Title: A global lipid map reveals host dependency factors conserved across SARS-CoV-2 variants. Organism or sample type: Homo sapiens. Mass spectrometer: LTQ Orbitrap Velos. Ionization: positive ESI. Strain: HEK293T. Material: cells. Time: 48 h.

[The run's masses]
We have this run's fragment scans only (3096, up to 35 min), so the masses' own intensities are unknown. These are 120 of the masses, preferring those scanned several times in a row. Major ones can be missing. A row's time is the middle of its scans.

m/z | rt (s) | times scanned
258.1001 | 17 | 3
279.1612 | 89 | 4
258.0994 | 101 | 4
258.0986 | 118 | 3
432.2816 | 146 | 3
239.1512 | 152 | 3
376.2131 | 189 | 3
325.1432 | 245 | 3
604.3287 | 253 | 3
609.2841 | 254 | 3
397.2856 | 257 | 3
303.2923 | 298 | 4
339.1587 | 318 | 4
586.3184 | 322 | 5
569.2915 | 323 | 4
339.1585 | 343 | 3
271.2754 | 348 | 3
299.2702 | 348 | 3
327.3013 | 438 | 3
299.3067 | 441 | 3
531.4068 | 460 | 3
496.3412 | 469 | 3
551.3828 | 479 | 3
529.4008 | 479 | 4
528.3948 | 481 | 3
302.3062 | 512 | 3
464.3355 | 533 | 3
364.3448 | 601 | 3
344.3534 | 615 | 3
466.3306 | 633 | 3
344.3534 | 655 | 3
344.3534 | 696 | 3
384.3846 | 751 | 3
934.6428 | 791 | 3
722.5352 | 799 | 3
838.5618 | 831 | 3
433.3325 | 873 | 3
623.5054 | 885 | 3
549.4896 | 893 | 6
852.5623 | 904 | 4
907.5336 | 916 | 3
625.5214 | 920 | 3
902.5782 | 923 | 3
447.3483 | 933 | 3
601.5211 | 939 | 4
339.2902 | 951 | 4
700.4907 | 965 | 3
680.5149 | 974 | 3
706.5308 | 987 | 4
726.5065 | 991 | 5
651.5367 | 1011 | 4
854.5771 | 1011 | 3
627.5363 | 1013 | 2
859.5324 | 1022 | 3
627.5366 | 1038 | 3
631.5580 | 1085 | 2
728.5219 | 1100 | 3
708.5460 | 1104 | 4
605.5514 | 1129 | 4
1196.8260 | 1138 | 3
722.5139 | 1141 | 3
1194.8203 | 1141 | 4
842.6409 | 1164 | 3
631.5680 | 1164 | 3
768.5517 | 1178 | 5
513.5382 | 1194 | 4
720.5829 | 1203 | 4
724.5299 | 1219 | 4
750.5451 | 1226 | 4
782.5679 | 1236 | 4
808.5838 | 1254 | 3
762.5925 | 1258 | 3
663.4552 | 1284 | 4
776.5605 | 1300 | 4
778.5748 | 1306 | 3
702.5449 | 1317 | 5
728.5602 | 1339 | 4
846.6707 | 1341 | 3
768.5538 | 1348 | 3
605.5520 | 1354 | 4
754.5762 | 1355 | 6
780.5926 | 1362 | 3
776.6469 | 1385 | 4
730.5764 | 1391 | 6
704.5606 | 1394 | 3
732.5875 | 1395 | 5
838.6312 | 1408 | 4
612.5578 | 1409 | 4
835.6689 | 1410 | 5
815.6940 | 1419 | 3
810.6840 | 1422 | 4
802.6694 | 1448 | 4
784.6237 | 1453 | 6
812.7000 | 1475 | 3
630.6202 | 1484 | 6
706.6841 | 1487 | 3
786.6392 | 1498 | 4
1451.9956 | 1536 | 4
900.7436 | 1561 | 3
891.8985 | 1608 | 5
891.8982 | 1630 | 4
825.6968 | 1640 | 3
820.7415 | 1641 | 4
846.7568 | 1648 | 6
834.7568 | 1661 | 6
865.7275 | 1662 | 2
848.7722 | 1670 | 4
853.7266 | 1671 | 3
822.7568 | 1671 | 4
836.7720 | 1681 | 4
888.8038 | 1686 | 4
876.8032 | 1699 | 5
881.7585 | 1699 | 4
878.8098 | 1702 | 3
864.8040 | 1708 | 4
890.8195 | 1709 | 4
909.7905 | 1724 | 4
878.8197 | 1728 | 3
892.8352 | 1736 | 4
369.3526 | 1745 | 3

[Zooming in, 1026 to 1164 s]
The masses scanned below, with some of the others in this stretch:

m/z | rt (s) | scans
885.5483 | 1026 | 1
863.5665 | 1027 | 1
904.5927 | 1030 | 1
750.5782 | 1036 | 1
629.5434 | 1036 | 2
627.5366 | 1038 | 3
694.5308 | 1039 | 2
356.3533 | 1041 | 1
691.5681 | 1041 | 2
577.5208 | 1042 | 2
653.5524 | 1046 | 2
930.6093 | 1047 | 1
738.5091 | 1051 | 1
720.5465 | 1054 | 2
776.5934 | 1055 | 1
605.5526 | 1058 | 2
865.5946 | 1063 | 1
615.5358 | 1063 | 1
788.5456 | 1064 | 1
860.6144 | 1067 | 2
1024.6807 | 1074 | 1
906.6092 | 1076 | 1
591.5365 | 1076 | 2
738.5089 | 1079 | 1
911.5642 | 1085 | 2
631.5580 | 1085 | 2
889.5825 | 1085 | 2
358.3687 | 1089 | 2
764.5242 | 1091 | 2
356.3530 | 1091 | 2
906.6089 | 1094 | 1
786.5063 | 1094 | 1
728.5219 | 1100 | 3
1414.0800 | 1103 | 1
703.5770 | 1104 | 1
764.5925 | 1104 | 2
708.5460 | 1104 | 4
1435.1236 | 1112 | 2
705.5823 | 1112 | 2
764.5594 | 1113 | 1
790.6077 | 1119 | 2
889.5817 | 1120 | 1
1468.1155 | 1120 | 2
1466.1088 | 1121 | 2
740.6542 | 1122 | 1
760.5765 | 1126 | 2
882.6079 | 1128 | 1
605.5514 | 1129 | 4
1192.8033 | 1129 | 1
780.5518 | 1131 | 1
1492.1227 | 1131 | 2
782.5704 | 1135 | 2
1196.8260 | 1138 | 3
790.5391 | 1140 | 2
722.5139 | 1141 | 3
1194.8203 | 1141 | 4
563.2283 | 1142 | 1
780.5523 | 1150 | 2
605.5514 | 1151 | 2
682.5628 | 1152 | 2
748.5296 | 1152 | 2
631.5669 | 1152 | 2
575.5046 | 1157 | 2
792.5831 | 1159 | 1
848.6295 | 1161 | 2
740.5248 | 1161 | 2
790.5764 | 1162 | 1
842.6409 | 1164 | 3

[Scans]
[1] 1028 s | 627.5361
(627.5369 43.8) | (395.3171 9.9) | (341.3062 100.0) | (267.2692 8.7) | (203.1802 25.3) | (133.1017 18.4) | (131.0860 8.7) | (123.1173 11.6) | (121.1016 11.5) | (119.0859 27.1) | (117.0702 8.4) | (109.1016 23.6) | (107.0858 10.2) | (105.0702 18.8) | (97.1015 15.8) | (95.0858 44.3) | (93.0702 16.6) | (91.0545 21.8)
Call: Tentative composition C41H71O4+.
Peaks: m/z 91.0545 C7H7+; m/z 93.0702 C7H9+; m/z 95.0858 C7H11+; m/z 97.1015 C7H13+; m/z 105.0702 C8H9+; m/z 107.0858 C8H11+; m/z 109.1016 C8H13+; m/z 117.0702 C9H9+; m/z 119.0859 C9H11+; m/z 121.1016 C9H13+; m/z 123.1173 C9H15+; m/z 131.0860 C10H11+; m/z 133.1017 C10H13+; m/z 203.1802 C15H23+; m/z 267.2692 C18H35O+; m/z 341.3062 C21H41O3+; m/z 395.3171 C24H43O4+; m/z 627.5369 precursor

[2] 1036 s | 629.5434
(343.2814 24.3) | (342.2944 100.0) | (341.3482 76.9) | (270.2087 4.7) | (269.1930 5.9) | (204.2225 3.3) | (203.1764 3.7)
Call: Tentative composition C41H71O4+. The selected precursor is its M+2 isotope peak.

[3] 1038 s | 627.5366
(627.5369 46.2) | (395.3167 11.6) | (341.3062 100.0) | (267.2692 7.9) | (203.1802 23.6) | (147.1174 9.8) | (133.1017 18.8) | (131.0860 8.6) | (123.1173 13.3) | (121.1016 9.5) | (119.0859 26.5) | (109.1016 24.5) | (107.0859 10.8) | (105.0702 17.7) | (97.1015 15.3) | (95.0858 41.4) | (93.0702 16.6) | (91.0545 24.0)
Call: Tentative composition C41H71O4+.
Peaks: m/z 91.0545 C7H7+; m/z 93.0702 C7H9+; m/z 95.0858 C7H11+; m/z 97.1015 C7H13+; m/z 105.0702 C8H9+; m/z 107.0859 C8H11+; m/z 109.1016 C8H13+; m/z 119.0859 C9H11+; m/z 121.1016 C9H13+; m/z 123.1173 C9H15+; m/z 131.0860 C10H11+; m/z 133.1017 C10H13+; m/z 147.1174 C11H15+; m/z 203.1802 C15H23+; m/z 267.2692 C18H35O+; m/z 341.3062 C21H41O3+; m/z 395.3167 C24H43O4+; m/z 627.5369 precursor

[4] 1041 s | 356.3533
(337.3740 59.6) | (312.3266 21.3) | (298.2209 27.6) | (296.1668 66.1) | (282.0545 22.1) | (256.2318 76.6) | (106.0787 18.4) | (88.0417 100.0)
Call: Tentative composition C22H46NO2+. Some main peaks are unassigned, so the spectrum may be mixed.

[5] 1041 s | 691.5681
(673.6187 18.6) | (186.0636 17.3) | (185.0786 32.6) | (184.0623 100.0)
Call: Tentative composition C38H78N2O6P+. The selected precursor is its M+2 isotope peak. Estimated probability 0.59.

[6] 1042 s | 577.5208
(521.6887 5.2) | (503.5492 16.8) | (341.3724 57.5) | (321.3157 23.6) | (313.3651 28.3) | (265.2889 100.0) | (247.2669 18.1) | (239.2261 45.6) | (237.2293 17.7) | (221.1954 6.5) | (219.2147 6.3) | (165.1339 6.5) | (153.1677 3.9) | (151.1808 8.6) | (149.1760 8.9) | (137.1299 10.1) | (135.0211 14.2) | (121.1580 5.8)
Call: Tentative composition C37H69O4+. Some main peaks are unassigned, so the spectrum may be mixed.

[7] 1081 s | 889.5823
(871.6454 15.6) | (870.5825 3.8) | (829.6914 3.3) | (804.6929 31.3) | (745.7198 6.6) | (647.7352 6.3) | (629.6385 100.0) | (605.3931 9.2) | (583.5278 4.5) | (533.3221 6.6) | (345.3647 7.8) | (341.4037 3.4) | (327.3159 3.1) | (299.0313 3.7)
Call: Tentative composition C47H86O13P+. This scan alone may not settle the call. Some main peaks are unassigned, so the spectrum may be mixed.

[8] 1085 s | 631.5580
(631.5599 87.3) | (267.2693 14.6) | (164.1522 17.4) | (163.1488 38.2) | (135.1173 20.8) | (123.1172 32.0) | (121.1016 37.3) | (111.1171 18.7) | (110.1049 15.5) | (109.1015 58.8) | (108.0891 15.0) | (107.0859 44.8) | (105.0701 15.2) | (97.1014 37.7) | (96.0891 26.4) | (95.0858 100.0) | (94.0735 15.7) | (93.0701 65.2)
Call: Fragments with one fitting formula: 163.1488 C12H19+, 135.1173 C10H15+, 123.1172 C9H15+, 121.1016 C9H13+, 111.1171 C8H15+, 109.1015 C8H13+, 107.0859 C8H11+, 105.0701 C8H9+, 97.1014 C7H13+, 95.0858 C7H11+, 93.0701 C7H9+. Tentative formulas, best first: C43H71N2O+, score 0.14.

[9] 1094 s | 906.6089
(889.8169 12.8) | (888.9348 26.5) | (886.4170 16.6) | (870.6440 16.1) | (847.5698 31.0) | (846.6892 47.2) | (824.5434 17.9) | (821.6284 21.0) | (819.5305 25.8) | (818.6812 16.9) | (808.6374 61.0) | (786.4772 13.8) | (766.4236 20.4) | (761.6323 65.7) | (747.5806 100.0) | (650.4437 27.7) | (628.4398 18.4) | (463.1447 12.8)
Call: Tentative composition C47H89NO13P+. This scan alone may not settle the call.

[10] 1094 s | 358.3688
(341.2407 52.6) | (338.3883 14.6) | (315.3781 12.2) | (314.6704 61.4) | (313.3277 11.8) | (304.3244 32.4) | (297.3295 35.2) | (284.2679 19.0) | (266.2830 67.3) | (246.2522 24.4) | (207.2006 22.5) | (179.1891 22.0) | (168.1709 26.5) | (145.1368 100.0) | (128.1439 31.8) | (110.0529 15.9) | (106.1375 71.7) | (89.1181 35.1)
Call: Tentative composition C22H48NO2+.

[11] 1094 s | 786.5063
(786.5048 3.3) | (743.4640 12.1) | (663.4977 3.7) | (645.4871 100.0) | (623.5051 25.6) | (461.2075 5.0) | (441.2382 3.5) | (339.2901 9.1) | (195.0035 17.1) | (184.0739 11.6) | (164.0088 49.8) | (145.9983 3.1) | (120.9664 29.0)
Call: Tentative composition C43H74NNaO8P+. Estimated probability 0.80.
Peaks: m/z 164.0088 C2H8NNaO4P+; m/z 195.0035 C3H9NaO6P+; m/z 339.2901 C21H39O3+; m/z 461.2075 C23H35NaO6P+; m/z 645.4871 C41H66NaO4+; m/z 743.4640 C41H69NaO8P+ loss of C2H5N; m/z 786.5048 precursor

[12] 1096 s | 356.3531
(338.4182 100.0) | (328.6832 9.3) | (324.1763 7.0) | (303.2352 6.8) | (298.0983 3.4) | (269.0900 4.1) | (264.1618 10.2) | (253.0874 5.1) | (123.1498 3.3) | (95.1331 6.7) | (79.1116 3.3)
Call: Composition C22H46NO2+; not identified further. Some main peaks are unassigned, so the spectrum may be mixed.

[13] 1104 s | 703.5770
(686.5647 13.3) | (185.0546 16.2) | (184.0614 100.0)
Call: Tentative composition C39H80N2O6P+.

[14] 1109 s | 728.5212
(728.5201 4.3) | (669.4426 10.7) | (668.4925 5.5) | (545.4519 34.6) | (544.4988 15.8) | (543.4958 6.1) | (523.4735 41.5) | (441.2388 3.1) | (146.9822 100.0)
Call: C38H76NNaO8P+; most likely C38H76NO8P as [M+Na]+. No structure assigned. Estimated probability 0.89. Likely class: Glycerophospholipids.
Peaks: m/z 146.9822 C2H5NaO4P+; m/z 523.4735 C33H63O4+; m/z 728.5201 precursor

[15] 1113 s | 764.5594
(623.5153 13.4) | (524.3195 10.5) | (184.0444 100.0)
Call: Tentative composition C44H79NO7P+. This scan alone may not settle the call. Estimated probability 0.72.

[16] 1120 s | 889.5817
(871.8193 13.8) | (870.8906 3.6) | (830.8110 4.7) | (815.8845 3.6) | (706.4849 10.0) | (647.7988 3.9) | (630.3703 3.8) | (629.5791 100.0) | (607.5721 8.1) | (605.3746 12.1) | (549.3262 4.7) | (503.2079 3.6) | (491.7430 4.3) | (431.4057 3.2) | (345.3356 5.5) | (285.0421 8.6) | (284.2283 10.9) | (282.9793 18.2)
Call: Tentatively the lipid PI 38:3 (C47H85O13P, [M+H]+). This scan alone may not settle the call. Estimated probability 0.69.

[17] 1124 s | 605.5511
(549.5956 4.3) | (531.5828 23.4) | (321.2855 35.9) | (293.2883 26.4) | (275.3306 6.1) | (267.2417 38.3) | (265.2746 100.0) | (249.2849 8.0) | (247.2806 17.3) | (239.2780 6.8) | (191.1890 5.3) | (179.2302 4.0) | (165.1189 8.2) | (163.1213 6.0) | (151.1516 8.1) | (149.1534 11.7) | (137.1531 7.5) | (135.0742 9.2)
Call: Tentative composition C39H73O4+. This scan alone may not settle the call. Some main peaks are unassigned, so the spectrum may be mixed.

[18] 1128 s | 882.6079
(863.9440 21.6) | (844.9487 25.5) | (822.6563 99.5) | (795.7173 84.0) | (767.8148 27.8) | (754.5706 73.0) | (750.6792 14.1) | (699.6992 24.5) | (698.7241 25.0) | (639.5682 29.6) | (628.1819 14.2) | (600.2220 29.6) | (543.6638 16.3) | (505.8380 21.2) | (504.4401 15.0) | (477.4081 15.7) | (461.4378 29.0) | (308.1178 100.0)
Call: Tentative composition C45H89NO13P+. Another ion of the same compound would help confirm this.

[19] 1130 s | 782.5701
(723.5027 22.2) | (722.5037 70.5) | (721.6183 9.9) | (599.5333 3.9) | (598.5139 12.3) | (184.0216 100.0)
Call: Tentative composition C44H81NO8P+. This scan alone may not settle the call.

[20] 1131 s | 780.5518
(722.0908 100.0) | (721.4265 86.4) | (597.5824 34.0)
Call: Composition C42H80NNaO8P+; not identified further. This scan alone may not settle the call. Some main peaks are unassigned, so the spectrum may be mixed.

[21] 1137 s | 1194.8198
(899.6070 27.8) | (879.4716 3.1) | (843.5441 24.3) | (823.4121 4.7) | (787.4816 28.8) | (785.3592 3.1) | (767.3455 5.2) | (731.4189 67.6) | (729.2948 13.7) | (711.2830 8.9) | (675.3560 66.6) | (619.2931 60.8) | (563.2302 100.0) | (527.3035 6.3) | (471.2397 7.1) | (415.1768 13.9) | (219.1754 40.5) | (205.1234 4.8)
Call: Tentative composition C73H112NO12+. Estimated probability 0.35.
Peaks: m/z 205.1234 C13H17O2+; m/z 219.1754 C15H23O+; m/z 415.1768 C23H27O7+; m/z 471.2397 C27H35O7+; m/z 675.3560 C40H51O9+; m/z 729.2948 C41H45O12+; m/z 731.4189 C44H59O9+; m/z 787.4816 C48H67O9+; m/z 843.5441 C52H75O9+; m/z 899.6070 C56H83O9+

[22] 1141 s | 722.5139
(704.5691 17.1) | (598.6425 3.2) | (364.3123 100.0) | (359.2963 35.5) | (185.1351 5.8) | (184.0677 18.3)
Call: Tentative composition C41H73NO7P+. This scan alone may not settle the call. Estimated probability 0.72.
Peaks: m/z 359.2963 C24H39O2+

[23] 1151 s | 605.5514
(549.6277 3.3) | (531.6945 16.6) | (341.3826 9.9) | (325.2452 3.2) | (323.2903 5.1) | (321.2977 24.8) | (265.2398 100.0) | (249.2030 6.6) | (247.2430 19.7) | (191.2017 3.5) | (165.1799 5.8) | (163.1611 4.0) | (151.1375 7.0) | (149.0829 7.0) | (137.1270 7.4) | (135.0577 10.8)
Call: Tentative composition C39H73O4+. Some main peaks are unassigned, so the spectrum may be mixed.

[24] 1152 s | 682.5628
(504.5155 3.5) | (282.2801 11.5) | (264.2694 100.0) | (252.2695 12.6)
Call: Likely the lipid HexCer 34:1;O2 (C40H77NO8, [M+H-H2O]+). Estimated probability 0.81.
Peaks: m/z 252.2695 C17H34N+; m/z 264.2694 C18H34N+; m/z 282.2801 C18H36NO+

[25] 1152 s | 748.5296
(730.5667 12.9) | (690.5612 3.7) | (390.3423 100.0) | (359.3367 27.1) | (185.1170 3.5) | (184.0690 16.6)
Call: Composition C43H75NO7P+; not identified further. Estimated probability 0.95. Likely class: Glycerophospholipids. This scan alone may not settle the call.

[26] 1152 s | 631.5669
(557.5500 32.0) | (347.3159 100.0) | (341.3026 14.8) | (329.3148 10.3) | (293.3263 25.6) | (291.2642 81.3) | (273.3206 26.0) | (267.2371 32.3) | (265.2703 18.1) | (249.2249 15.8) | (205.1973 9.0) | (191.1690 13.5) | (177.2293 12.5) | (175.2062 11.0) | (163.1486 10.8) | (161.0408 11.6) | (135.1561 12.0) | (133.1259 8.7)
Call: Tentative composition C41H75O4+. Some main peaks are unassigned, so the spectrum may be mixed.

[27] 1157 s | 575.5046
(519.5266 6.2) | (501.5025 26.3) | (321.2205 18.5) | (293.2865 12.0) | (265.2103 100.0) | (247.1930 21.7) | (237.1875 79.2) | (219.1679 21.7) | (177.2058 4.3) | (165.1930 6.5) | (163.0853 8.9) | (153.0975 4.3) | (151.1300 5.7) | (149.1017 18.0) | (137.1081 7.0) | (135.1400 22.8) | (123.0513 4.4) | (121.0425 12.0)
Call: Tentative composition C37H67O4+. This scan alone may not settle the call. Some main peaks are unassigned, so the spectrum may be mixed.

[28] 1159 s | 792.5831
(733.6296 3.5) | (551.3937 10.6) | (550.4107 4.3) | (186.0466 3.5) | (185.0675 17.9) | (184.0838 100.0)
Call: Tentative composition C46H81NO7P+. The selected precursor is its M+2 isotope peak.

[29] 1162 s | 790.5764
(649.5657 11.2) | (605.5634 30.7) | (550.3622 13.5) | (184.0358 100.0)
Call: Tentative composition C46H81NO7P+. This scan alone may not settle the call.

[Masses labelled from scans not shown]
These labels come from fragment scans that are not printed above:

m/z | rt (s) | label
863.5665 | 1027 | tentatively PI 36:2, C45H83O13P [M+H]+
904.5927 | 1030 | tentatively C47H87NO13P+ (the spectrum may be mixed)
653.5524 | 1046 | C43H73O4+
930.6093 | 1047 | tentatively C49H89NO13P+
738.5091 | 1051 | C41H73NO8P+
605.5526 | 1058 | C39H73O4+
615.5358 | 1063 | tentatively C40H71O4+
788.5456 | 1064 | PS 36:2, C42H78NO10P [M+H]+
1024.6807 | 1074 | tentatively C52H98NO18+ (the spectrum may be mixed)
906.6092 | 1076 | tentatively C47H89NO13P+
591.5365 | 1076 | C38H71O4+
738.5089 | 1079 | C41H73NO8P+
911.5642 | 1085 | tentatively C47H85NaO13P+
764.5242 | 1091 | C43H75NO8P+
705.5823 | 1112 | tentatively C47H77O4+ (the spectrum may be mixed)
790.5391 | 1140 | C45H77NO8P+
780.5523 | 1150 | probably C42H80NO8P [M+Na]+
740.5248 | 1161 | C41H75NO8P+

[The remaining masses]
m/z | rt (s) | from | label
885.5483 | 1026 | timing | probably [M+Na]+ of the molecule that gives 863.5665 (tentatively PI 36:2)
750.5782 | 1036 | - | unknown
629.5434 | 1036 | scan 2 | perhaps an isotope peak of C41H71O4+
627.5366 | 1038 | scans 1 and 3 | tentatively C41H71O4+
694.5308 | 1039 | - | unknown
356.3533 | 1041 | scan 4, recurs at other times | tentatively C22H46NO2+ (the spectrum may be mixed) (perhaps background, or a peak's tail)
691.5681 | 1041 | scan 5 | perhaps an isotope peak of C38H78N2O6P+
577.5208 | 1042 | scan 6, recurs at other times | tentatively C37H69O4+ (the spectrum may be mixed) (perhaps background, or a peak's tail)
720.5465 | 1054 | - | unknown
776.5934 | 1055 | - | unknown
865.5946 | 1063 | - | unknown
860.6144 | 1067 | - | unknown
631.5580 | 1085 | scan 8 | unknown
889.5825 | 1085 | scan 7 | tentatively C47H86O13P+ (the spectrum may be mixed)
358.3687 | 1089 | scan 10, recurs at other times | tentatively C22H48NO2+ (perhaps background, or a peak's tail)
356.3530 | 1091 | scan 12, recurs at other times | probably C22H46NO2+ (the spectrum may be mixed) (perhaps background, or a peak's tail)
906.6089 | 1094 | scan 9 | tentatively C47H89NO13P+
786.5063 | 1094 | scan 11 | tentatively C43H74NNaO8P+
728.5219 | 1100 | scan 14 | probably C38H76NO8P [M+Na]+
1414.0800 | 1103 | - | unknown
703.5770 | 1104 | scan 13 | tentatively C39H80N2O6P+
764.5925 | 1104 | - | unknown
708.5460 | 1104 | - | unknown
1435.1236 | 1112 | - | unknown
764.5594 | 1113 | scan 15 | tentatively C44H79NO7P+
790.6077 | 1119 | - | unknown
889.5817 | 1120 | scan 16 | tentatively PI 38:3, C47H85O13P [M+H]+
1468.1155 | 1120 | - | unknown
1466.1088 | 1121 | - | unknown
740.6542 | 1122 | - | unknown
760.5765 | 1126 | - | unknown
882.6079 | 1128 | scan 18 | tentatively C45H89NO13P+
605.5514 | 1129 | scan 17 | tentatively C39H73O4+ (the spectrum may be mixed)
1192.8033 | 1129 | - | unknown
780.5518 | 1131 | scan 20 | probably C42H80NNaO8P+ (the spectrum may be mixed)
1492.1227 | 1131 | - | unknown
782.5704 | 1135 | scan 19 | tentatively C44H81NO8P+
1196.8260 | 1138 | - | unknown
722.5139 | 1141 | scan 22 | tentatively C41H73NO7P+
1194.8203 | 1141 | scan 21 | tentatively C73H112NO12+
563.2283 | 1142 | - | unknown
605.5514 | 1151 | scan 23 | tentatively C39H73O4+ (the spectrum may be mixed)
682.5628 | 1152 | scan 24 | likely HexCer 34:1;O2, C40H77NO8 [M+H-H2O]+
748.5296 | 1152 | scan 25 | probably C43H75NO7P+
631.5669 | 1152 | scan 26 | tentatively C41H75O4+ (the spectrum may be mixed)
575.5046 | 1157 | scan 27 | tentatively C37H67O4+ (the spectrum may be mixed)
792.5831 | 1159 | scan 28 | perhaps an isotope peak of C46H81NO7P+
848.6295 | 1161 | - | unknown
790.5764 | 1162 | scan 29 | tentatively C46H81NO7P+
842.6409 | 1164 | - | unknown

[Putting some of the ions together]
- At 1027 s, 2 masses probably come from one molecule, tentatively PI 36:2 (C45H83O13P): 863.5665 [M+H]+ and 885.5483 [M+Na]+.